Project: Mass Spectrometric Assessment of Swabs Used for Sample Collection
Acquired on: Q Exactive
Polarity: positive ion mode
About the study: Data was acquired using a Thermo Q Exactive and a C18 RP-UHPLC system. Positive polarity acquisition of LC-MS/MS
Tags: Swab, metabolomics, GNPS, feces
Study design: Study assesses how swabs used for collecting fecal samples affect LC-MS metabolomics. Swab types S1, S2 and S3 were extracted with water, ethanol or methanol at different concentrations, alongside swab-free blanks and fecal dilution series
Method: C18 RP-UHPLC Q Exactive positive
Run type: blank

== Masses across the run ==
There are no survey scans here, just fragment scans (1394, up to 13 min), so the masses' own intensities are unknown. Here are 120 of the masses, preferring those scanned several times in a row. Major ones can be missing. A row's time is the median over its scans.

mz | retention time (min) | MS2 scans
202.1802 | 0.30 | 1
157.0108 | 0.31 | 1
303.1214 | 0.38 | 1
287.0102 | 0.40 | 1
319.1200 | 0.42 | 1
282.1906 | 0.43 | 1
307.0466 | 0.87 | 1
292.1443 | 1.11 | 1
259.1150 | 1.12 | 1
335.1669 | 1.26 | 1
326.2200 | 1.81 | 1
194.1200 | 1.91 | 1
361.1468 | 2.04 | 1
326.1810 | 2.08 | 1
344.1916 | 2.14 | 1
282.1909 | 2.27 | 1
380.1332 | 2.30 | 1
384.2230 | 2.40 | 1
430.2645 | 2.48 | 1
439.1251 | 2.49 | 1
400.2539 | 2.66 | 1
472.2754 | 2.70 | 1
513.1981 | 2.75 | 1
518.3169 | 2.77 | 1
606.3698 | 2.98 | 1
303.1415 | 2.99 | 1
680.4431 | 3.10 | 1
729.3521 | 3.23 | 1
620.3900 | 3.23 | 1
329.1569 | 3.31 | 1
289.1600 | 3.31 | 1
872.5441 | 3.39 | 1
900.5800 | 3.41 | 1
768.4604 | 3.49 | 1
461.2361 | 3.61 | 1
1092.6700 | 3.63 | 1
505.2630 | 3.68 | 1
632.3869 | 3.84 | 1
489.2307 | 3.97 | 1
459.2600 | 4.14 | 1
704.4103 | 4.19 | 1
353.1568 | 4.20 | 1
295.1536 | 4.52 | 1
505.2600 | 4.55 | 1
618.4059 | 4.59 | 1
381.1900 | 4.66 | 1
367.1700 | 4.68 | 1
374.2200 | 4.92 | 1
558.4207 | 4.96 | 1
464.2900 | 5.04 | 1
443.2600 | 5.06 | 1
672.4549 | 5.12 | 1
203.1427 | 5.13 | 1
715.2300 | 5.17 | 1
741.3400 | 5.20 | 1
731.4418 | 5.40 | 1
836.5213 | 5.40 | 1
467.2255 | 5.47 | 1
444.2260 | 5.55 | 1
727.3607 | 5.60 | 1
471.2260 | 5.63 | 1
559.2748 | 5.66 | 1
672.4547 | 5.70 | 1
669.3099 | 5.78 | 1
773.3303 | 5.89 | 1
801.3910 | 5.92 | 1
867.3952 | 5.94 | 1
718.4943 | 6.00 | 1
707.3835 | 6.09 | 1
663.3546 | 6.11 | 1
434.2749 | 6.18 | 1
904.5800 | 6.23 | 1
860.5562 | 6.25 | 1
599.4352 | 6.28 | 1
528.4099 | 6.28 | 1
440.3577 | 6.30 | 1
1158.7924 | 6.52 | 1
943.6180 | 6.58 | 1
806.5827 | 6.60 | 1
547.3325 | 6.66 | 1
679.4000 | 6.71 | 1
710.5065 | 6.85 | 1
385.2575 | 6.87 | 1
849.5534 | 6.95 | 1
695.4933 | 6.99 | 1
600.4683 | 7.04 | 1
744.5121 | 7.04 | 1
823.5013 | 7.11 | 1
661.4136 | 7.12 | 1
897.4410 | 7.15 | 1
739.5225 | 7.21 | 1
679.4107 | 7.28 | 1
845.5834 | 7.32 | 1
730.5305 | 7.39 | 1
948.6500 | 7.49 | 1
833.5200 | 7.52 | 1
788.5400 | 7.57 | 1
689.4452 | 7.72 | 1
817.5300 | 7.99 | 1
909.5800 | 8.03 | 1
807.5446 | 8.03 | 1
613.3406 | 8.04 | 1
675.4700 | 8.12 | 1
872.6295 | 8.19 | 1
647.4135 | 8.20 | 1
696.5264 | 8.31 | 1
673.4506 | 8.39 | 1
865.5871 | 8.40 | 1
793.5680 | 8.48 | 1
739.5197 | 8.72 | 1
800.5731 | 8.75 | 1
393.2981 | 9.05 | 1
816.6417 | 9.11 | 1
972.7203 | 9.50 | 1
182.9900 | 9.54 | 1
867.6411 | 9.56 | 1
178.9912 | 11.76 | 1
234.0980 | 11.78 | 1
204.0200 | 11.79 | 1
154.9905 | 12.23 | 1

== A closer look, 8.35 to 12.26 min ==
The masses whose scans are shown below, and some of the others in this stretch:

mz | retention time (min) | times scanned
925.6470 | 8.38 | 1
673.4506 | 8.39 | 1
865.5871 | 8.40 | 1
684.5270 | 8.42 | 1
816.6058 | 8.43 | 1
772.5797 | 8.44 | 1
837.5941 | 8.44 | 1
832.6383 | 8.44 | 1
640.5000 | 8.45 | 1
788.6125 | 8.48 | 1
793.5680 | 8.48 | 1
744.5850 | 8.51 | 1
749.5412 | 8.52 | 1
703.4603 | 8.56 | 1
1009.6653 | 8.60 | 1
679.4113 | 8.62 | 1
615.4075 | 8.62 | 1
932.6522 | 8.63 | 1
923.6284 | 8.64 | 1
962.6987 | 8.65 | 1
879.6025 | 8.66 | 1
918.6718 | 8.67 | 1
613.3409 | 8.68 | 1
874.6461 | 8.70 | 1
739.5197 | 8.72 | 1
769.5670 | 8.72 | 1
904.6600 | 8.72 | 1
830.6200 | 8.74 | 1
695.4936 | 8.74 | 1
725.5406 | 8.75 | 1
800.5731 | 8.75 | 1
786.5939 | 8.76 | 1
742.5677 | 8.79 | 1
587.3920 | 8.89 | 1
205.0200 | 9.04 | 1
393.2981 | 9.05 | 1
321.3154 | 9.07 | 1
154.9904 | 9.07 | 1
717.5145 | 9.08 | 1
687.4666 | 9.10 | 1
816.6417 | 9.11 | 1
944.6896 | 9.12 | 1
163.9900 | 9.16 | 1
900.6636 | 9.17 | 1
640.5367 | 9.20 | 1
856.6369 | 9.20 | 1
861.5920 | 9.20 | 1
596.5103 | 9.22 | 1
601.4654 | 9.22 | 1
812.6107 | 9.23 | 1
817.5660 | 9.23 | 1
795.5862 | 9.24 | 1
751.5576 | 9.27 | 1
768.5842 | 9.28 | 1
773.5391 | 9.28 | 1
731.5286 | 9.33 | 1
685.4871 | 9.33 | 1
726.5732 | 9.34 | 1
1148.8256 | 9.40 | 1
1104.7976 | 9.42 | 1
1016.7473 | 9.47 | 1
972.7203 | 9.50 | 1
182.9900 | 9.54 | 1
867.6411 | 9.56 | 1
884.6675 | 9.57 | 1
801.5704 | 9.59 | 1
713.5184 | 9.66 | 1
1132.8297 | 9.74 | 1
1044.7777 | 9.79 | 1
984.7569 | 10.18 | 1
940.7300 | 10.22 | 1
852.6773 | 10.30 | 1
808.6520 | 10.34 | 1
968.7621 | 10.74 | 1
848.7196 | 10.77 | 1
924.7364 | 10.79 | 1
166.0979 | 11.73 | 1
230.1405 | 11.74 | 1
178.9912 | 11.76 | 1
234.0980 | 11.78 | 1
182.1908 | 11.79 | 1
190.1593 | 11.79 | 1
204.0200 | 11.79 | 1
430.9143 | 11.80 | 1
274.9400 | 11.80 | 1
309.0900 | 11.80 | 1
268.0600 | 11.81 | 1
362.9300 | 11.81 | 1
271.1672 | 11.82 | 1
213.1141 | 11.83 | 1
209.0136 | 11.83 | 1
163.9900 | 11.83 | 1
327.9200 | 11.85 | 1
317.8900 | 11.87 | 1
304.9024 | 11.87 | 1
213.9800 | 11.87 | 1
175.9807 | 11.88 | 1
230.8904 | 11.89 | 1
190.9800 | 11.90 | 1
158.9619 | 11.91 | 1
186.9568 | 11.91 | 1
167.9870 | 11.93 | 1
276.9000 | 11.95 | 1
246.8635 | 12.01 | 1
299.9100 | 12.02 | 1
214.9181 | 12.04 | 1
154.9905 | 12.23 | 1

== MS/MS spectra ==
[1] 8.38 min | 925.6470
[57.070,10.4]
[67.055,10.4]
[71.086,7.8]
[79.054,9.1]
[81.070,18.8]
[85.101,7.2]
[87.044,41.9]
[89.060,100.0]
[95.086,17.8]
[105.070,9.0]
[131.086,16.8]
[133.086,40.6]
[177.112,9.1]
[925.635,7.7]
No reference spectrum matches. Formula: undetermined. Fragments with one fitting formula: 131.086 C10H11+, 105.070 C8H9+, 95.086 C7H11+, 89.060 C4H9O2+, 87.044 C4H7O2+, 85.101 C6H13+, 81.070 C6H9+, 79.054 C6H7+, 71.086 C5H11+, 67.055 C5H7+, 57.070 C4H9+.

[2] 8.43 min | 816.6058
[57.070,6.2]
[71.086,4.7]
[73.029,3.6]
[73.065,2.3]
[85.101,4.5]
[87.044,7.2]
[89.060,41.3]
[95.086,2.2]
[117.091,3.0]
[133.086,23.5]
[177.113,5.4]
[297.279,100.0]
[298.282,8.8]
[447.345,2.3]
Likely formula C41H82O14 ([M+NH4]+, ion C41H86NO14+).
Peak formulas, by exact mass: m/z 297.279 C19H37O2+; m/z 89.060 C4H9O2+; m/z 87.044 C4H7O2+; m/z 85.101 C6H13+; m/z 71.086 C5H11+; m/z 57.070 C4H9+
Chance of each structure for C41H82O14 [M+NH4]+: CCCCCCCCCCCCCCCCC(=O)OCCOCCOCCOCCOCCOCCOCCOCCOCCOCCOCCOCCO (in silico) 0.19; none of these 0.81

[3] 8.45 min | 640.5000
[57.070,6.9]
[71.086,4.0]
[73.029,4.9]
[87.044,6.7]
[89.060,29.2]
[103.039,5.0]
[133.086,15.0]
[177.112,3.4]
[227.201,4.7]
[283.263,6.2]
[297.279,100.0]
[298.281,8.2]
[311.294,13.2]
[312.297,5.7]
Likely formula C33H66O10 ([M+NH4]+, ion C33H70NO10+). Likely class: Fatty Acyls.
Peak formulas, by exact mass: m/z 311.294 C20H39O2+; m/z 297.279 C19H37O2+; m/z 283.263 C18H35O2+; m/z 227.201 C14H27O2+; m/z 103.039 C4H7O3+; m/z 89.060 C4H9O2+; m/z 87.044 C4H7O2+; m/z 73.029 C3H5O2+; m/z 57.070 C4H9+
Chance of each structure for C33H66O10 [M+NH4]+: CCCCCCCCCCCCCCCCC(=O)OCCOCCOCCOCCOCCOCCOCCOCCO (in silico) 0.19; none of these 0.81

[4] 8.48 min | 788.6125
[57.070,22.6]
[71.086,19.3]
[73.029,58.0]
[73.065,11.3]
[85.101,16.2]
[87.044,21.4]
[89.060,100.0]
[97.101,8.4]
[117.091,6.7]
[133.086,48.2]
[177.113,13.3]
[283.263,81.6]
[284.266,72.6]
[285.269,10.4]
Likely formula C40H82O13 ([M+NH4]+, ion C40H86NO13+). Likely class: Organooxygen compounds.
Peak formulas, by exact mass: m/z 283.263 C18H35O2+; m/z 117.091 C6H13O2+; m/z 97.101 C7H13+; m/z 89.060 C4H9O2+; m/z 87.044 C4H7O2+; m/z 85.101 C6H13+; m/z 73.065 C4H9O+; m/z 73.029 C3H5O2+; m/z 71.086 C5H11+; m/z 57.070 C4H9+

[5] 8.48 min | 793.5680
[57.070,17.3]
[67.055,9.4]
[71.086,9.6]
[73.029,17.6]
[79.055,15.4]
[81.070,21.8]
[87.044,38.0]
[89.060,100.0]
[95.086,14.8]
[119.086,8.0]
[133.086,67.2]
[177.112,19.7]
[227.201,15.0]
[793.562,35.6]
Comes out with scan 4, and together they fit one molecule, C40H82O13, as [M+NH4]+ there and [M+Na]+ here. That would make the ion C40H82NaO13+.
Peak formulas, by exact mass: m/z 793.562 precursor; m/z 227.201 C14H27O2+; m/z 119.086 C9H11+; m/z 95.086 C7H11+; m/z 89.060 C4H9O2+; m/z 87.044 C4H7O2+; m/z 81.070 C6H9+; m/z 79.055 C6H7+; m/z 73.029 C3H5O2+; m/z 71.086 C5H11+; m/z 67.055 C5H7+; m/z 57.070 C4H9+

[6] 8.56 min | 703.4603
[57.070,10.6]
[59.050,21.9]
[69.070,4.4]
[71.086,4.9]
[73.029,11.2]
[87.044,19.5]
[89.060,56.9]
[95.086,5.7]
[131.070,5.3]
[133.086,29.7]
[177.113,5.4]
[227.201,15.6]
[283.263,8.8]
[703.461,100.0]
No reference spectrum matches. Ranked ion formulas (unconfirmed): C37H67O12+, score 0.13. Fragments with one fitting formula: 95.086 C7H11+, 89.060 C4H9O2+, 87.044 C4H7O2+, 73.029 C3H5O2+, 71.086 C5H11+, 69.070 C5H9+, 59.050 C3H7O+, 57.070 C4H9+.

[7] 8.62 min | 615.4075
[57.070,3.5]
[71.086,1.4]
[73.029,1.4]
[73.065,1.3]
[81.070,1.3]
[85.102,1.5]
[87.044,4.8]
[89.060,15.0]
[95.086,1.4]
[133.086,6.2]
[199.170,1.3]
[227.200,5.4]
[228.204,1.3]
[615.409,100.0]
Ion formula probably C31H60NaO10+.
Peak formulas, by exact mass: m/z 615.409 precursor; m/z 227.200 C14H27O2+; m/z 199.170 C12H23O2+; m/z 95.086 C7H11+; m/z 89.060 C4H9O2+; m/z 87.044 C4H7O2+; m/z 85.102 C6H13+; m/z 81.070 C6H9+; m/z 73.065 C4H9O+; m/z 73.029 C3H5O2+; m/z 71.086 C5H11+; m/z 57.070 C4H9+

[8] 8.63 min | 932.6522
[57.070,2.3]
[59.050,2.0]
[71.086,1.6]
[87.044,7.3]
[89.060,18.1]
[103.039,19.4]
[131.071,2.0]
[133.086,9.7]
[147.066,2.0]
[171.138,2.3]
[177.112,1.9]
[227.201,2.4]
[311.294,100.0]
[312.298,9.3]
Likely formula C46H90O17 ([M+NH4]+, ion C46H94NO17+).
Peak formulas, by exact mass: m/z 311.294 C20H39O2+; m/z 103.039 C4H7O3+; m/z 89.060 C4H9O2+; m/z 87.044 C4H7O2+
Chance of each structure for C46H90O17 [M+NH4]+: CCCCCCCCCCCCCCCCCC(=O)OCCOCCOCCOCCOCCOCCOCCOCCOCCOCCOCCOCCOCCOCC(=O)O (in silico) 0.19; none of these 0.81

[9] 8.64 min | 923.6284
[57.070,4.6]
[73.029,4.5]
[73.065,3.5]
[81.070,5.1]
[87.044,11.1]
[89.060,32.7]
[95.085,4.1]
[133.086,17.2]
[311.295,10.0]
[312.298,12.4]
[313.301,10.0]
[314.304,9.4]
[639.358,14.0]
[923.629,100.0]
Tentatively CCCCCCCCCCCCCCCCCC(=O)OCCOCCOCCOCCOCCOCCOCCOCCOCCOCCOCCOCCOCCOCCO or a related isomer (C46H92O16, [M+Na]+). Another ion of the same compound would help confirm this.
Peak formulas, by exact mass: m/z 923.629 precursor; m/z 639.358 C28H56NaO14+; m/z 311.295 C20H39O2+; m/z 95.085 C7H11+; m/z 89.060 C4H9O2+; m/z 87.044 C4H7O2+; m/z 81.070 C6H9+; m/z 73.065 C4H9O+; m/z 73.029 C3H5O2+; m/z 57.070 C4H9+

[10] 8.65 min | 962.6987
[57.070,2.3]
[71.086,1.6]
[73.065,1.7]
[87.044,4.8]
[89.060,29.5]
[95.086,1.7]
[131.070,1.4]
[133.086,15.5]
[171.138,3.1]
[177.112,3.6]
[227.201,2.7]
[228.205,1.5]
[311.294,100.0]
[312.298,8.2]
Likely formula C48H96O17 ([M+NH4]+, ion C48H100NO17+).
Peak formulas, by exact mass: m/z 311.294 C20H39O2+; m/z 89.060 C4H9O2+; m/z 87.044 C4H7O2+
Chance of each structure for C48H96O17 [M+NH4]+: CCCCCCCCCCCCCCCCCC(=O)OCCOCCOCCOCCOCCOCCOCCOCCOCCOCCOCCOCCOCCOCCOCCO (in silico) 0.20; none of these 0.80

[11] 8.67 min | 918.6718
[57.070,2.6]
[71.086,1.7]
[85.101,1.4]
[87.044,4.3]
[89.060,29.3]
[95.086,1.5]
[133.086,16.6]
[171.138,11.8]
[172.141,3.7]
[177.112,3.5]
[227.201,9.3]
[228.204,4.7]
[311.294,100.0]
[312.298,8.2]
Appears at about the same time as scan 9, and together they fit one molecule, C46H92O16, as [M+Na]+ there and [M+NH4]+ here. Tentatively CCCCCCCCCCCCCCCCCC(=O)OCCOCCOCCOCCOCCOCCOCCOCCOCCOCCOCCOCCOCCOCCO or a related isomer (C46H92O16, [M+NH4]+). Likely class: Fatty Acyls.
Peak formulas, by exact mass: m/z 311.294 C20H39O2+; m/z 227.201 C14H27O2+; m/z 171.138 C10H19O2+; m/z 89.060 C4H9O2+; m/z 87.044 C4H7O2+

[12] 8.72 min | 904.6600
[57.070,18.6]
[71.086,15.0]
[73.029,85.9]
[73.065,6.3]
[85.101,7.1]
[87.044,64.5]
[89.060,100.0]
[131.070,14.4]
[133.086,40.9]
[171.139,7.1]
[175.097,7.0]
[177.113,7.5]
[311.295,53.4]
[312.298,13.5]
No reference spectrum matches. Formula: undetermined. Fragments with one fitting formula: 171.139 C10H19O2+, 131.070 C6H11O3+, 89.060 C4H9O2+, 87.044 C4H7O2+, 85.101 C6H13+, 73.065 C4H9O+, 73.029 C3H5O2+, 71.086 C5H11+, 57.070 C4H9+.

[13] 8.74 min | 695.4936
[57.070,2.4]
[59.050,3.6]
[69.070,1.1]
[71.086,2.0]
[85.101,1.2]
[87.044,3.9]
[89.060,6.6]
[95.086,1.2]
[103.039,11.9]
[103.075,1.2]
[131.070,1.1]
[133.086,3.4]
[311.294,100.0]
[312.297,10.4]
[M+H]+ of C36H70O12; probably CCCCCCCCCCCCCCCCCC(=O)OCCOCCOCCOCCOCCOCCOCCOCCOCC(=O)O or a near isomer.
Peak formulas, by exact mass: m/z 311.294 C20H39O2+; m/z 103.039 C4H7O3+; m/z 89.060 C4H9O2+

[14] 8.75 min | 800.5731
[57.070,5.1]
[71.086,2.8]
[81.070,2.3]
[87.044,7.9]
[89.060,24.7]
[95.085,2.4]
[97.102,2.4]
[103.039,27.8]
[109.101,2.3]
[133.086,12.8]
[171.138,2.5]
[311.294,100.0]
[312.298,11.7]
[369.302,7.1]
[M+NH4]+ of C40H78O14; probably CCCCCCCCCCCCCCCCCC(=O)OCCOCCOCCOCCOCCOCCOCCOCCOCCOCCOCC(=O)O or a near isomer. Likely class: Carboxylic acids and derivatives.
Peak formulas, by exact mass: m/z 369.302 C22H41O4+; m/z 311.294 C20H39O2+; m/z 103.039 C4H7O3+; m/z 89.060 C4H9O2+; m/z 87.044 C4H7O2+; m/z 57.070 C4H9+

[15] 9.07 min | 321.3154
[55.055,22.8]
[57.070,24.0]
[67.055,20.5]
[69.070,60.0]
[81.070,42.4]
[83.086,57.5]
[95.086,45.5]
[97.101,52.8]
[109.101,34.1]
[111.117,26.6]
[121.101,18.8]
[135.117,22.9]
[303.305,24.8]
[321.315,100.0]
Ion formula C22H41O+; adduct and structure open. Likely class: Fatty Acyls.
Peak formulas, by exact mass: m/z 321.315 precursor; m/z 303.305 C22H39+; m/z 135.117 C10H15+; m/z 121.101 C9H13+; m/z 111.117 C8H15+; m/z 109.101 C8H13+; m/z 97.101 C7H13+; m/z 95.086 C7H11+; m/z 83.086 C6H11+; m/z 81.070 C6H9+; m/z 69.070 C5H9+; m/z 67.055 C5H7+; m/z 57.070 C4H9+; m/z 55.055 C4H7+

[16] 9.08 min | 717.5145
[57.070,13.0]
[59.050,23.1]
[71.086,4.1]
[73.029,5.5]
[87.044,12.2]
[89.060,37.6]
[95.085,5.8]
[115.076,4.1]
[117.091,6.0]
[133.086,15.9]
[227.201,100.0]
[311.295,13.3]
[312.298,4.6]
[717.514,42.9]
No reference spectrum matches. Ranked ion formulas (unconfirmed): C39H73O11+, score 0.65. If right, neutral C39H72O11, [M+H]+. Under C39H73O11+: fragments: 311.295 C20H39O2+, 227.201 C14H27O2+, 117.091 C6H13O2+, 115.076 C6H11O2+, 95.085 C7H11+, 87.044 C4H7O2+, 73.029 C3H5O2+, 71.086 C5H11+, 59.050 C3H7O+, 57.070 C4H9+.

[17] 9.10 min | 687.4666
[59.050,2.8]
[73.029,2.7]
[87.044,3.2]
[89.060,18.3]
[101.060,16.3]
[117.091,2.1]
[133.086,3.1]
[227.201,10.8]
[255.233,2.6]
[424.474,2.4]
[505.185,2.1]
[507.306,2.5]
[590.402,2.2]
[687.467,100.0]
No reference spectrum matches. Formula: undetermined. Fragments with one fitting formula: 117.091 C6H13O2+, 101.060 C5H9O2+, 89.060 C4H9O2+, 87.044 C4H7O2+, 73.029 C3H5O2+, 59.050 C3H7O+.

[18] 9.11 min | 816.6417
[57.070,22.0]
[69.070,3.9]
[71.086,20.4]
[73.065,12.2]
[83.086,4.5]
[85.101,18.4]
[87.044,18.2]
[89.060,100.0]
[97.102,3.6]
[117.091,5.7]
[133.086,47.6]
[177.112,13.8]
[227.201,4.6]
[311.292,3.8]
Likely formula C42H86O13 ([M+NH4]+, ion C42H90NO13+). Likely class: Organooxygen compounds.
Peak formulas, by exact mass: m/z 227.201 C14H27O2+; m/z 117.091 C6H13O2+; m/z 89.060 C4H9O2+; m/z 87.044 C4H7O2+; m/z 85.101 C6H13+; m/z 83.086 C6H11+; m/z 73.065 C4H9O+; m/z 71.086 C5H11+; m/z 57.070 C4H9+
Chance of each structure for C42H86O13 [M+NH4]+: CCCCCCCCCCCCCCCCCCOCCOCCOCCOCCOCCOCCOCCOCCOCCOCCOCCOCCO 0.49; none of these 0.51

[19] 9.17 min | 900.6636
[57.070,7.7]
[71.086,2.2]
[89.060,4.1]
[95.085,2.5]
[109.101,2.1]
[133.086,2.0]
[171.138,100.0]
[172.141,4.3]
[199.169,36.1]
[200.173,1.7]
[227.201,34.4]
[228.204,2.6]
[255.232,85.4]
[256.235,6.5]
Likely formula C46H90O15 ([M+NH4]+, ion C46H94NO15+). Likely class: Glycerolipids.
Peak formulas, by exact mass: m/z 255.232 C16H31O2+; m/z 227.201 C14H27O2+; m/z 199.169 C12H23O2+; m/z 171.138 C10H19O2+; m/z 89.060 C4H9O2+; m/z 57.070 C4H9+
Chance of each structure for C46H90O15 [M+NH4]+: CCCCCCCCCCCC(=O)OCCOCCOCCOCCOCCOCCOCCOCCOCCOCCOCCOCCOC(=O)CCCCCCCCC 0.48; CCCCCCCCCCCCCC(=O)OCCOCCOCCOCCOCCOCCOCCOCCOCCOCCOCCOCCOC(=O)CCCCCCC (in silico) 0.08; none of these 0.44

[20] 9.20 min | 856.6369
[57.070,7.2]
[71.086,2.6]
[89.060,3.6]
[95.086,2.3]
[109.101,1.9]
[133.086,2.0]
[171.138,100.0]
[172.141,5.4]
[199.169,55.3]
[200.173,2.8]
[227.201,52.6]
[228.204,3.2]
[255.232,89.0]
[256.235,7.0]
Likely formula C44H86O14 ([M+NH4]+, ion C44H90NO14+).
Peak formulas, by exact mass: m/z 255.232 C16H31O2+; m/z 227.201 C14H27O2+; m/z 199.169 C12H23O2+; m/z 171.138 C10H19O2+; m/z 57.070 C4H9+
Chance of each structure for C44H86O14 [M+NH4]+: CCCCCCCCCCCC(=O)OCCOCCOCCOCCOCCOCCOCCOCCOCCOCCOCCOC(=O)CCCCCCCCC 0.25; CCCCCCCCCCCCCC(=O)OCCOCCOCCOCCOCCOCCOCCOCCOCCOCCOCCOC(=O)CCCCCCC (in silico) 0.16; none of these 0.59

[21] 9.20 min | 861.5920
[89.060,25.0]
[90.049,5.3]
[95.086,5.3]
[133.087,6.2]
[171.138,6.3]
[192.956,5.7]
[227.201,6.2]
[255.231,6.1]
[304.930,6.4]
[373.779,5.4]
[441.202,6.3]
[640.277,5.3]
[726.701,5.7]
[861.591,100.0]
Comes out with scan 20, and the two masses fit one molecule, C44H86O14, as [M+NH4]+ there and [M+Na]+ here. The ion is then C44H86NaO14+.
Peak formulas, by exact mass: m/z 861.591 precursor; m/z 255.231 C16H31O2+; m/z 227.201 C14H27O2+; m/z 171.138 C10H19O2+; m/z 95.086 C7H11+; m/z 89.060 C4H9O2+

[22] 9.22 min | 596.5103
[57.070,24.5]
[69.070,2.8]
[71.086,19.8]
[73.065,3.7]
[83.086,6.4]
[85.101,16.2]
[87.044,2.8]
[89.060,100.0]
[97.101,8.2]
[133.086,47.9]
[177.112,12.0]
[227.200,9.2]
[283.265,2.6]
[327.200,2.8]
Likely formula C32H66O8 ([M+NH4]+, ion C32H70NO8+). Likely class: Organooxygen compounds.
Peak formulas, by exact mass: m/z 227.200 C14H27O2+; m/z 97.101 C7H13+; m/z 85.101 C6H13+; m/z 83.086 C6H11+; m/z 71.086 C5H11+; m/z 57.070 C4H9+
Chance of each structure for C32H66O8 [M+NH4]+: CCCCCCCCCCCCCCCCCCOCCOCCOCCOCCOCCOCCOCCO 0.51; none of these 0.49

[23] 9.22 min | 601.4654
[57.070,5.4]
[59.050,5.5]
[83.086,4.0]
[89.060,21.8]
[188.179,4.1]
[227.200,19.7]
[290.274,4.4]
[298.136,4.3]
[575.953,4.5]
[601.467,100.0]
Appears at about the same time as scan 22, and the two masses fit one molecule, C32H66O8, as [M+NH4]+ there and [M+Na]+ here. The ion is then C32H66NaO8+.
Peak formulas, by exact mass: m/z 601.467 precursor; m/z 227.200 C14H27O2+; m/z 83.086 C6H11+; m/z 59.050 C3H7O+; m/z 57.070 C4H9+

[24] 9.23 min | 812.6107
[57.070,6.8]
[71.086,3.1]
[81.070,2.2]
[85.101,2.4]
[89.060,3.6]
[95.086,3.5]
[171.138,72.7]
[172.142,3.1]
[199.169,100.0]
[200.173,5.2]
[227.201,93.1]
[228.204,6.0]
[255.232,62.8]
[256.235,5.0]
Likely formula C42H82O13 ([M+NH4]+, ion C42H86NO13+).
Peak formulas, by exact mass: m/z 255.232 C16H31O2+; m/z 227.201 C14H27O2+; m/z 199.169 C12H23O2+; m/z 171.138 C10H19O2+; m/z 57.070 C4H9+
Chance of each structure for C42H82O13 [M+NH4]+: CCCCCCCCCCCC(=O)OCCOCCOCCOCCOCCOCCOCCOCCOCCOCCOC(=O)CCCCCCCCC 0.32; CCCCCCCCCCCCCC(=O)OCCOCCOCCOCCOCCOCCOCCOCCOCCOCCOC(=O)CCCCCCC (in silico) 0.09; none of these 0.59

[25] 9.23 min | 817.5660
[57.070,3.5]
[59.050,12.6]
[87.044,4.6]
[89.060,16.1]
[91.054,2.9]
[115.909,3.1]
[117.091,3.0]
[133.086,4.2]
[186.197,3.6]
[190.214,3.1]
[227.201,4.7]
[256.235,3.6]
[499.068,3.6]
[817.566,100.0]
Comes out with scan 24, and together they fit one molecule, C42H82O13, as [M+NH4]+ there and [M+Na]+ here. That would make the ion C42H82NaO13+.
Peak formulas, by exact mass: m/z 817.566 precursor; m/z 227.201 C14H27O2+; m/z 117.091 C6H13O2+; m/z 91.054 C7H7+; m/z 89.060 C4H9O2+; m/z 87.044 C4H7O2+; m/z 59.050 C3H7O+; m/z 57.070 C4H9+

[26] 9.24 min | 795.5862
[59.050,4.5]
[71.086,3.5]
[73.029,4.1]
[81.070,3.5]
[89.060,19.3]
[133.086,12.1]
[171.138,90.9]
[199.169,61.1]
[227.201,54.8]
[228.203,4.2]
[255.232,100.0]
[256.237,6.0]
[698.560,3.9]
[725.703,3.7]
Appears at about the same time as scan 24, and together they fit one molecule, C42H82O13, as [M+NH4]+ there and [M+H]+ here. The ion is then C42H83O13+.
Peak formulas, by exact mass: m/z 255.232 C16H31O2+; m/z 227.201 C14H27O2+; m/z 199.169 C12H23O2+; m/z 171.138 C10H19O2+; m/z 89.060 C4H9O2+; m/z 73.029 C3H5O2+; m/z 59.050 C3H7O+
Chance of each structure for C42H82O13 [M+H]+: CCCCCCCCCCCCCC(=O)OCCOCCOCCOCCOCCOCCOCCOCCOCCOCCOC(=O)CCCCCCC (in silico) 0.22; none of these 0.78

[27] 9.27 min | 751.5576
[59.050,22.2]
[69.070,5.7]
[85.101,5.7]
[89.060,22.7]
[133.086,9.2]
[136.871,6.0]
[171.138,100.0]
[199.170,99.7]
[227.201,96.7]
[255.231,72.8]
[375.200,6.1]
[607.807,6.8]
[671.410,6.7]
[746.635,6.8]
Ion formula probably C40H79O12+. Another ion of the same compound would help confirm this.
Peak formulas, by exact mass: m/z 375.200 C18H31O8+; m/z 255.231 C16H31O2+; m/z 227.201 C14H27O2+; m/z 199.170 C12H23O2+; m/z 171.138 C10H19O2+; m/z 89.060 C4H9O2+; m/z 85.101 C6H13+; m/z 69.070 C5H9+; m/z 59.050 C3H7O+

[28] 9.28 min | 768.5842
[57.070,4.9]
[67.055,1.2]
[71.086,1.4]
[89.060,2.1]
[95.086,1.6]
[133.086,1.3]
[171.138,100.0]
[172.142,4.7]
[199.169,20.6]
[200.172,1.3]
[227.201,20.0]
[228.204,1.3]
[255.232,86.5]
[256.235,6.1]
Likely formula C40H78O12 ([M+NH4]+, ion C40H82NO12+).
Peak formulas, by exact mass: m/z 255.232 C16H31O2+; m/z 227.201 C14H27O2+; m/z 199.169 C12H23O2+; m/z 171.138 C10H19O2+; m/z 57.070 C4H9+
Chance of each structure for C40H78O12 [M+NH4]+: CCCCCCCCCCCCCC(=O)OCCOCCOCCOCCOCCOCCOCCOCCOCCOC(=O)CCCCCCC (in silico) 0.22; none of these 0.78

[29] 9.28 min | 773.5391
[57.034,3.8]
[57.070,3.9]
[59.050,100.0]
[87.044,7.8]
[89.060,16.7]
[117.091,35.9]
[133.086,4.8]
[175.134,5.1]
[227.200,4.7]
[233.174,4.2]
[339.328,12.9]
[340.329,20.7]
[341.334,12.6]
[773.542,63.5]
Appears at about the same time as scan 28, and the two masses fit one molecule, C40H78O12, as [M+NH4]+ there and [M+Na]+ here. Tentatively CCCCCCCCCCCC(=O)OCCOCCOCCOCCOCCOCCOCCOCCOCCOC(=O)CCCCCCCCC or a related isomer (C40H78O12, [M+Na]+). Likely class: Glycerolipids. Another ion of the same compound would help confirm this.
Peak formulas, by exact mass: m/z 773.542 precursor; m/z 227.200 C14H27O2+; m/z 175.134 C9H19O3+; m/z 117.091 C6H13O2+; m/z 89.060 C4H9O2+; m/z 87.044 C4H7O2+; m/z 59.050 C3H7O+

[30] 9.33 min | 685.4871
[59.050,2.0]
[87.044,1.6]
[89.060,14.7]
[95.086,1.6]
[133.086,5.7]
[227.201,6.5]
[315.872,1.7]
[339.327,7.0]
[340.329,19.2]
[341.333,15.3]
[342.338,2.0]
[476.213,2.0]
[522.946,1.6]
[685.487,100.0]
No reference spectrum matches. Formula: undetermined. Fragments with one fitting formula: 95.086 C7H11+, 89.060 C4H9O2+, 87.044 C4H7O2+, 59.050 C3H7O+.

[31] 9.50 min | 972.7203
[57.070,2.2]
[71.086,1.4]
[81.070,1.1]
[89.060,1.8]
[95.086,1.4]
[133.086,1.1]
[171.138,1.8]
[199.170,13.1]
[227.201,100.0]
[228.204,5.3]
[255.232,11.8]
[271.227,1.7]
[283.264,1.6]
Likely formula C50H98O16 ([M+NH4]+, ion C50H102NO16+). Likely class: Glycerolipids.
Peak formulas, by exact mass: m/z 255.232 C16H31O2+; m/z 227.201 C14H27O2+; m/z 199.170 C12H23O2+

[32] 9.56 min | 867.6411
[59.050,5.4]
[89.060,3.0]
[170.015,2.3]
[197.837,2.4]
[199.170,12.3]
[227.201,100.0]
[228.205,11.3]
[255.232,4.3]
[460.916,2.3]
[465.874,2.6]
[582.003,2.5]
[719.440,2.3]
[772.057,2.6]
Ion formula C46H91O14+; adduct and structure open. Another ion of the same compound would help confirm this.
Peak formulas, by exact mass: m/z 255.232 C16H31O2+; m/z 227.201 C14H27O2+; m/z 199.170 C12H23O2+; m/z 59.050 C3H7O+

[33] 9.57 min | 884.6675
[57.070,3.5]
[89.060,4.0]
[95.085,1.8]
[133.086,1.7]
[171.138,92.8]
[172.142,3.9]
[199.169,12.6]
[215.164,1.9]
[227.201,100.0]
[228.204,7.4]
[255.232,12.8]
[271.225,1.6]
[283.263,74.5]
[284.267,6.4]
Likely formula C46H90O14 ([M+NH4]+, ion C46H94NO14+).
Peak formulas, by exact mass: m/z 283.263 C18H35O2+; m/z 255.232 C16H31O2+; m/z 227.201 C14H27O2+; m/z 199.169 C12H23O2+; m/z 171.138 C10H19O2+

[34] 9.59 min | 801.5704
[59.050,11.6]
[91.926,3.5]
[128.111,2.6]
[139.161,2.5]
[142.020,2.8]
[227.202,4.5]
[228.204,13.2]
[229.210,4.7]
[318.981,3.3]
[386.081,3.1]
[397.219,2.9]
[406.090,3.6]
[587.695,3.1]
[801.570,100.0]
Ion formula probably C42H82NaO12+. Another ion of the same compound would help confirm this.

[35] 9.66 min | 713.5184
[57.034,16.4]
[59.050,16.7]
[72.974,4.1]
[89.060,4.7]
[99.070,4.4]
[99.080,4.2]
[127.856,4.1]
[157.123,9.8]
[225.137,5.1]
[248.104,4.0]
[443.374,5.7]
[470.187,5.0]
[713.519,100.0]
Likely formula C38H74O10 ([M+Na]+, ion C38H74NaO10+). Another ion of the same compound would help confirm this.
Peak formulas, by exact mass: m/z 713.519 precursor; m/z 443.374 C26H51O5+; m/z 248.104 C14H16O4+•; m/z 157.123 C9H17O2+; m/z 99.080 C6H11O+; m/z 59.050 C3H7O+; m/z 57.034 C3H5O+

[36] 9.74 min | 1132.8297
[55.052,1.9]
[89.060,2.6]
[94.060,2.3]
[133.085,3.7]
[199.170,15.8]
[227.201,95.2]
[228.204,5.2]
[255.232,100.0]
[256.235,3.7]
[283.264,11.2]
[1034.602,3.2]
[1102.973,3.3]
Ion formula probably C58H118NO19+.
Peak formulas, by exact mass: m/z 283.264 C18H35O2+; m/z 255.232 C16H31O2+; m/z 227.201 C14H27O2+; m/z 199.170 C12H23O2+
Chance of each structure for C58H114O19 [M+NH4]+: CCCCCCCCCCCCCC(=O)OCCOCCOCCOCCOCCOCCOCCOCCOCCOCCOCCOCCOCCOCCOCCOCCOC(=O)CCCCCCCCCCC (in silico) 0.16; none of these 0.84

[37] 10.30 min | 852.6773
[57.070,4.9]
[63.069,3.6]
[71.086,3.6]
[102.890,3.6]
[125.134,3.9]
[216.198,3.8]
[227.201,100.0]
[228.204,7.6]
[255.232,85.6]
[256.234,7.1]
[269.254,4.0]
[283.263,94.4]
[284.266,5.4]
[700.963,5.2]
Likely formula C46H90O12 ([M+NH4]+, ion C46H94NO12+). Likely class: Glycerolipids.
Peak formulas, by exact mass: m/z 283.263 C18H35O2+; m/z 255.232 C16H31O2+; m/z 227.201 C14H27O2+; m/z 57.070 C4H9+
Chance of each structure for C46H90O12 [M+NH4]+: CCCCCCCCCCCCCCCC(=O)OCCOCCOCCOCCOCCOCCOCCOCCOCCOC(=O)CCCCCCCCCCC 0.48; CCCCCCCCCCCCCC(=O)OCCOCCOCCOCCOCCOCCOCCOCCOCCOC(=O)CCCCCCCCCCCCC (in silico) 0.06; none of these 0.46

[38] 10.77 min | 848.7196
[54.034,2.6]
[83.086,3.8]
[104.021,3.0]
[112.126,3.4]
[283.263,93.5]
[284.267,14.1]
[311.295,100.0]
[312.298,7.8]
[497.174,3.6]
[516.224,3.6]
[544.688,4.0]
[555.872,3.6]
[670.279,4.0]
[M+NH4]+ of C48H94O10; probably CCCCCCCCCCCCCCCCCC(=O)OCCOCCOCCOCCOCCOCCOCCOC(=O)CCCCCCCCCCCCCCC or a near isomer. Likely class: Glycerolipids.
Peak formulas, by exact mass: m/z 311.295 C20H39O2+; m/z 283.263 C18H35O2+

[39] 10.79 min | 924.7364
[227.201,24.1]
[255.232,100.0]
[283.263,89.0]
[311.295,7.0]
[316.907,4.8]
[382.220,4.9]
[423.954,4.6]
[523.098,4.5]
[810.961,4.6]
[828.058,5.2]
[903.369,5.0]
Ion formula probably C50H102NO13+.
Peak formulas, by exact mass: m/z 311.295 C20H39O2+; m/z 283.263 C18H35O2+; m/z 255.232 C16H31O2+; m/z 227.201 C14H27O2+
Chance of each structure for C50H98O13 [M+NH4]+: CCCCCCCCCCCCCCCC(=O)OCCOCCOCCOCCOCCOCCOCCOCCOCCOCCOC(=O)CCCCCCCCCCCCC (in silico) 0.19; none of these 0.81

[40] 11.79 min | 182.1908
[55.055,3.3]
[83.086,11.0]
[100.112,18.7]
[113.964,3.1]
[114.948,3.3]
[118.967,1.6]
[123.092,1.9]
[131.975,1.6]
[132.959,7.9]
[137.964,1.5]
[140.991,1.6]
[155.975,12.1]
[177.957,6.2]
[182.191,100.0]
Ion formula C12H24N+; adduct and structure open. Likely class: Organonitrogen compounds.
Peak formulas, by exact mass: m/z 182.191 precursor; m/z 100.112 C6H14N+; m/z 83.086 C6H11+; m/z 55.055 C4H7+

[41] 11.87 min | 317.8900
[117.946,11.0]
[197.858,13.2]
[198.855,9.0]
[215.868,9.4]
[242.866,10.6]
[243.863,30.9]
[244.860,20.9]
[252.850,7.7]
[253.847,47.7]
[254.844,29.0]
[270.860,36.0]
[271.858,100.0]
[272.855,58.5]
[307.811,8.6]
Reads as inorganic or metal-containing ion.

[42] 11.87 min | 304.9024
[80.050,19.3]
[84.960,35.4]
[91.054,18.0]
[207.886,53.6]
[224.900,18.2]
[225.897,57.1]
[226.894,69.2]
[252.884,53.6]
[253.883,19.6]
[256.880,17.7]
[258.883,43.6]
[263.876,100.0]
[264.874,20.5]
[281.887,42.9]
Reads as inorganic or metal-containing ion.

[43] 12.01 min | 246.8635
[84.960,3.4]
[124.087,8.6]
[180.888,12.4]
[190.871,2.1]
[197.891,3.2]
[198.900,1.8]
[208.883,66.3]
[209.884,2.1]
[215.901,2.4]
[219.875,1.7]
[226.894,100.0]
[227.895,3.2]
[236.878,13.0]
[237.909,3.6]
Reads as inorganic or metal-containing ion.

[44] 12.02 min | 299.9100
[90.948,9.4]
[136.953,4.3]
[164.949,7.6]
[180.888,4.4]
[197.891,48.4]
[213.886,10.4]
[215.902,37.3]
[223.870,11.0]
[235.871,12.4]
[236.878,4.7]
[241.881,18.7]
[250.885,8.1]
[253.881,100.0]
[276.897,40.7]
Reads as inorganic or metal-containing ion.

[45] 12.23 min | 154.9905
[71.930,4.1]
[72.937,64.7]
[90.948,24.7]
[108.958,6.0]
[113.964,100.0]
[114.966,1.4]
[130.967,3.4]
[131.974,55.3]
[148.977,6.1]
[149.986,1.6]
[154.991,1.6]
Reads as inorganic or metal-containing ion.

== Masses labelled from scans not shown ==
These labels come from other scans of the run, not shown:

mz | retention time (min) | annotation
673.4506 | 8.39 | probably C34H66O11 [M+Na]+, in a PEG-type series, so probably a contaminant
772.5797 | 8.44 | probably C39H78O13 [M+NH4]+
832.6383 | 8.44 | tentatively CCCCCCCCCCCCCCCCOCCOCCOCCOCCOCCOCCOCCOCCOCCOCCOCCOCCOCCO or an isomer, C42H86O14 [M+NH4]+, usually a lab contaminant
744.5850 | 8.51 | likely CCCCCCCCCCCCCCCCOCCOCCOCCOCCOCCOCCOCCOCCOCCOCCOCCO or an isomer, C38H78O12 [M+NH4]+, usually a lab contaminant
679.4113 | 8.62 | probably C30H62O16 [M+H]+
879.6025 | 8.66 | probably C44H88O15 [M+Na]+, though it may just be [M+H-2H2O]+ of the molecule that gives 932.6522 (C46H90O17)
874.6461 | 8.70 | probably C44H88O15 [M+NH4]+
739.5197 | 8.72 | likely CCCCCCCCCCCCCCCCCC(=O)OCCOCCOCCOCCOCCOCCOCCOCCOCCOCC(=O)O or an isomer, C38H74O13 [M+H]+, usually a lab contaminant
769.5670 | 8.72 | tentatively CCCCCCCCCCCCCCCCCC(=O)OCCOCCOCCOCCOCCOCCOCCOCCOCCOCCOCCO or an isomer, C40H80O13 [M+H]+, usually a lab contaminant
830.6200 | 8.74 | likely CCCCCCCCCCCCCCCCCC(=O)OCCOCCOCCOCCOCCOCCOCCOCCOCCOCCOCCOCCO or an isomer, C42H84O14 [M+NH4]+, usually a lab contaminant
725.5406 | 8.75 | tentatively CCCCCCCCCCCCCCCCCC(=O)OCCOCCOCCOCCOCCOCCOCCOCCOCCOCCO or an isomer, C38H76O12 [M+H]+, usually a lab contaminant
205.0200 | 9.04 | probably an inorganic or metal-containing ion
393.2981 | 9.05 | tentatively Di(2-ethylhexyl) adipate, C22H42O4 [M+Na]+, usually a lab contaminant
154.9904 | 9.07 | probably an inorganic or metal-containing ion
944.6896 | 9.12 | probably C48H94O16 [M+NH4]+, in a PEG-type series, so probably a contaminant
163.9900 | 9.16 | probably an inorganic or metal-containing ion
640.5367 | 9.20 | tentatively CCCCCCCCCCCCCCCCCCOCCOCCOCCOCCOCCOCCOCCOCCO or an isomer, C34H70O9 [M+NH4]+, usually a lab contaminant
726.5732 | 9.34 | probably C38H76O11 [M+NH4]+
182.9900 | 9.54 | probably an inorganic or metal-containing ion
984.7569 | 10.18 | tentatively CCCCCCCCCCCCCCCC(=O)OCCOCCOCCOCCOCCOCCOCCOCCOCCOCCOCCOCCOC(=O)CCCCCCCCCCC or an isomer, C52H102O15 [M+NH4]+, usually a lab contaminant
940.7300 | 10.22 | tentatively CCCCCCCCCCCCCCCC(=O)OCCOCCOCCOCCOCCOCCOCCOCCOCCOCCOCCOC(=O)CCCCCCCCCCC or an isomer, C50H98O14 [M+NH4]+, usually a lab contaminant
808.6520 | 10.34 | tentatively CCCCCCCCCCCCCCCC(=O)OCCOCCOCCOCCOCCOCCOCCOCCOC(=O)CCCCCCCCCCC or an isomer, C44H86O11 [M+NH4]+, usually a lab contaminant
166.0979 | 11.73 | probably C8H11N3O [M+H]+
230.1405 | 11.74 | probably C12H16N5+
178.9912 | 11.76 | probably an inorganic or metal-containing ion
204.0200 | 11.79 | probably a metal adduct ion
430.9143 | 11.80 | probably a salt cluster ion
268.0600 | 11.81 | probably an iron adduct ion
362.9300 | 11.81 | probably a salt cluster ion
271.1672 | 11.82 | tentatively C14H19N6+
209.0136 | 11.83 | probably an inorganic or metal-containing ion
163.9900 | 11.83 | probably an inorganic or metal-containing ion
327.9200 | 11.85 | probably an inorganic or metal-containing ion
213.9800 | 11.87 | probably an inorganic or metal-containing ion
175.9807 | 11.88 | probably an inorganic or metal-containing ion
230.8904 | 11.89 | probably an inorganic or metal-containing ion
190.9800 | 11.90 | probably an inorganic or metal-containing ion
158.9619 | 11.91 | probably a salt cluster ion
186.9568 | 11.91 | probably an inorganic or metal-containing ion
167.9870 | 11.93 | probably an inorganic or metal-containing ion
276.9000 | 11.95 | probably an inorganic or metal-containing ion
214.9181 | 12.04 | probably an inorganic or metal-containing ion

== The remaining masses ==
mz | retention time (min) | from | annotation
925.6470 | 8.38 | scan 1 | not assigned
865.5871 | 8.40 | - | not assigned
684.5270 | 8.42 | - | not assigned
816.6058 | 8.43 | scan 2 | probably C41H82O14 [M+NH4]+
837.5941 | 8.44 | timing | probably [M+Na]+ of the molecule that gives 832.6383 (C42H86O14), usually a lab contaminant
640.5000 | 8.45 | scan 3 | probably C33H66O10 [M+NH4]+
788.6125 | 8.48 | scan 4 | probably C40H82O13 [M+NH4]+
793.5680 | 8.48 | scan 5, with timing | probably [M+Na]+ of the molecule that gives 788.6125 (C40H82O13)
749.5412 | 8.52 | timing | probably [M+Na]+ of the molecule that gives 744.5850 (C38H78O12), usually a lab contaminant
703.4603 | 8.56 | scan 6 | not assigned
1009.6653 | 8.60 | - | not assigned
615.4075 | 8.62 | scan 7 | tentatively C31H60NaO10+
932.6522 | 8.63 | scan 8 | probably C46H90O17 [M+NH4]+
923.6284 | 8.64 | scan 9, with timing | probably [M+Na]+ of the molecule that gives 918.6718 (C46H92O16), usually a lab contaminant
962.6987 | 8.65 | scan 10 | probably C48H96O17 [M+NH4]+
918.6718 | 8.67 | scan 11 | tentatively CCCCCCCCCCCCCCCCCC(=O)OCCOCCOCCOCCOCCOCCOCCOCCOCCOCCOCCOCCOCCOCCO or an isomer, C46H92O16 [M+NH4]+, usually a lab contaminant
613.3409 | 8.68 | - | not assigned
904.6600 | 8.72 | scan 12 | not assigned
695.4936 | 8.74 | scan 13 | likely CCCCCCCCCCCCCCCCCC(=O)OCCOCCOCCOCCOCCOCCOCCOCCOCC(=O)O or an isomer, C36H70O12 [M+H]+, usually a lab contaminant
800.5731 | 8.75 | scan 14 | likely CCCCCCCCCCCCCCCCCC(=O)OCCOCCOCCOCCOCCOCCOCCOCCOCCOCCOCC(=O)O or an isomer, C40H78O14 [M+NH4]+, usually a lab contaminant
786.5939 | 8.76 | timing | probably [M+NH4]+ of the molecule that gives 769.5670 (C40H80O13), usually a lab contaminant
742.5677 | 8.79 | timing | probably [M+NH4]+ of the molecule that gives 725.5406 (C38H76O12), usually a lab contaminant
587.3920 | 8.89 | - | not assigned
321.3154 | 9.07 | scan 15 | C22H41O+
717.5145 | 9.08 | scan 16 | not assigned
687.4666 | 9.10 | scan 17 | not assigned
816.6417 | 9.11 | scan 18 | probably C42H86O13 [M+NH4]+
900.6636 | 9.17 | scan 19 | probably C46H90O15 [M+NH4]+, in a PEG-type series, so probably a contaminant
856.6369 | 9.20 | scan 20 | probably C44H86O14 [M+NH4]+, in a PEG-type series, so probably a contaminant
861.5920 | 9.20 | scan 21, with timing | probably [M+Na]+ of the molecule that gives 856.6369 (C44H86O14), in a PEG-type series, so probably a contaminant
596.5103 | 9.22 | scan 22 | probably C32H66O8 [M+NH4]+
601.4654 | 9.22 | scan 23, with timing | probably [M+Na]+ of the molecule that gives 596.5103 (C32H66O8)
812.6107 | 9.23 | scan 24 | probably C42H82O13 [M+NH4]+, in a PEG-type series, so probably a contaminant
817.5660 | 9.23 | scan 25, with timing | probably [M+Na]+ of the molecule that gives 812.6107 (C42H82O13), in a PEG-type series, so probably a contaminant
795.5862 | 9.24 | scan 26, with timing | probably [M+H]+ of the molecule that gives 812.6107 (C42H82O13), in a PEG-type series, so probably a contaminant
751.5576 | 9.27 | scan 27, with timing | probably [M+H]+ of the molecule that gives 773.5391 (C40H78O12), usually a lab contaminant
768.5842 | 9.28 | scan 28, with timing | probably [M+NH4]+ of the molecule that gives 773.5391 (C40H78O12), usually a lab contaminant
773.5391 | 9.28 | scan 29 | tentatively CCCCCCCCCCCC(=O)OCCOCCOCCOCCOCCOCCOCCOCCOCCOC(=O)CCCCCCCCC or an isomer, C40H78O12 [M+Na]+, usually a lab contaminant
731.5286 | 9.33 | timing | probably [M+Na]+ of the molecule that gives 726.5732 (C38H76O11)
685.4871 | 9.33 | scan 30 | not assigned
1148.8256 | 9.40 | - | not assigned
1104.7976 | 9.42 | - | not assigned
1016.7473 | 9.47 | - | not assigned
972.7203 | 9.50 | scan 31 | probably C50H98O16 [M+NH4]+
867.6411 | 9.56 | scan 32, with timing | probably [M+H]+ of the molecule that gives 884.6675 (C46H90O14)
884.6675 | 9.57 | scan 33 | probably C46H90O14 [M+NH4]+
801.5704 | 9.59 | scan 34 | tentatively C42H82NaO12+
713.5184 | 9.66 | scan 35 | probably C38H74O10 [M+Na]+
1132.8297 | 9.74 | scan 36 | tentatively C58H118NO19+
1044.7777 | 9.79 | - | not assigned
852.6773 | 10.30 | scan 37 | probably C46H90O12 [M+NH4]+
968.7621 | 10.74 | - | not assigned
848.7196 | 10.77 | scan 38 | likely CCCCCCCCCCCCCCCCCC(=O)OCCOCCOCCOCCOCCOCCOCCOC(=O)CCCCCCCCCCCCCCC or an isomer, C48H94O10 [M+NH4]+, usually a lab contaminant
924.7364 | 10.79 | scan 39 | tentatively C50H102NO13+
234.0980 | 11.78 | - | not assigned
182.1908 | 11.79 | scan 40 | C12H24N+
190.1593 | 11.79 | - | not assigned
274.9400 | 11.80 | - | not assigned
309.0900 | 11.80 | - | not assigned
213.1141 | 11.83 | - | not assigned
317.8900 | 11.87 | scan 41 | probably an inorganic or metal-containing ion
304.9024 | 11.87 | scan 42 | probably an inorganic or metal-containing ion
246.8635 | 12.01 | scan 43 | probably an inorganic or metal-containing ion
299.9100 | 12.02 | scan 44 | probably an inorganic or metal-containing ion
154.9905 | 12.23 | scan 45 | probably an inorganic or metal-containing ion

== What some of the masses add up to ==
- At 8.44 min, 2 masses probably come from one molecule, tentatively CCCCCCCCCCCCCCCCOCCOCCOCCOCCOCCOCCOCCOCCOCCOCCOCCOCCOCCO or an isomer (C42H86O14), usually a lab contaminant: 832.6383 [M+NH4]+ and 837.5941 [M+Na]+.
- At 8.48 min, 2 masses probably come from one molecule, C40H82O13: 788.6125 [M+NH4]+ and 793.5680 [M+Na]+.
- At 8.51 min, 2 masses probably come from one molecule, likely CCCCCCCCCCCCCCCCOCCOCCOCCOCCOCCOCCOCCOCCOCCOCCOCCO or an isomer (C38H78O12), usually a lab contaminant: 744.5850 [M+NH4]+ and 749.5412 [M+Na]+.
- At 8.67 min, 2 masses probably come from one molecule, tentatively CCCCCCCCCCCCCCCCCC(=O)OCCOCCOCCOCCOCCOCCOCCOCCOCCOCCOCCOCCOCCOCCO or an isomer (C46H92O16), usually a lab contaminant: 918.6718 [M+NH4]+ and 923.6284 [M+Na]+.
- At 8.72 min, 2 masses probably come from one molecule, tentatively CCCCCCCCCCCCCCCCCC(=O)OCCOCCOCCOCCOCCOCCOCCOCCOCCOCCOCCO or an isomer (C40H80O13), usually a lab contaminant: 769.5670 [M+H]+ and 786.5939 [M+NH4]+.
- At 8.75 min, 2 masses probably come from one molecule, tentatively CCCCCCCCCCCCCCCCCC(=O)OCCOCCOCCOCCOCCOCCOCCOCCOCCOCCO or an isomer (C38H76O12), usually a lab contaminant: 725.5406 [M+H]+ and 742.5677 [M+NH4]+.
- At 9.20 min, 2 masses probably come from one molecule, C44H86O14, in a PEG-type series, so probably a contaminant: 856.6369 [M+NH4]+ and 861.5920 [M+Na]+.
- At 9.22 min, 2 masses probably come from one molecule, C32H66O8: 596.5103 [M+NH4]+ and 601.4654 [M+Na]+.
- At 9.23 min, 3 masses probably come from one molecule, C42H82O13, in a PEG-type series, so probably a contaminant: 812.6107 [M+NH4]+, 795.5862 [M+H]+ and 817.5660 [M+Na]+.
- At 9.28 min, 3 masses probably come from one molecule, tentatively CCCCCCCCCCCC(=O)OCCOCCOCCOCCOCCOCCOCCOCCOCCOC(=O)CCCCCCCCC or an isomer (C40H78O12), usually a lab contaminant: 773.5391 [M+Na]+, 751.5576 [M+H]+ and 768.5842 [M+NH4]+.
- At 9.34 min, 2 masses probably come from one molecule, C38H76O11: 726.5732 [M+NH4]+ and 731.5286 [M+Na]+.
- At 9.57 min, 2 masses probably come from one molecule, C46H90O14: 884.6675 [M+NH4]+ and 867.6411 [M+H]+.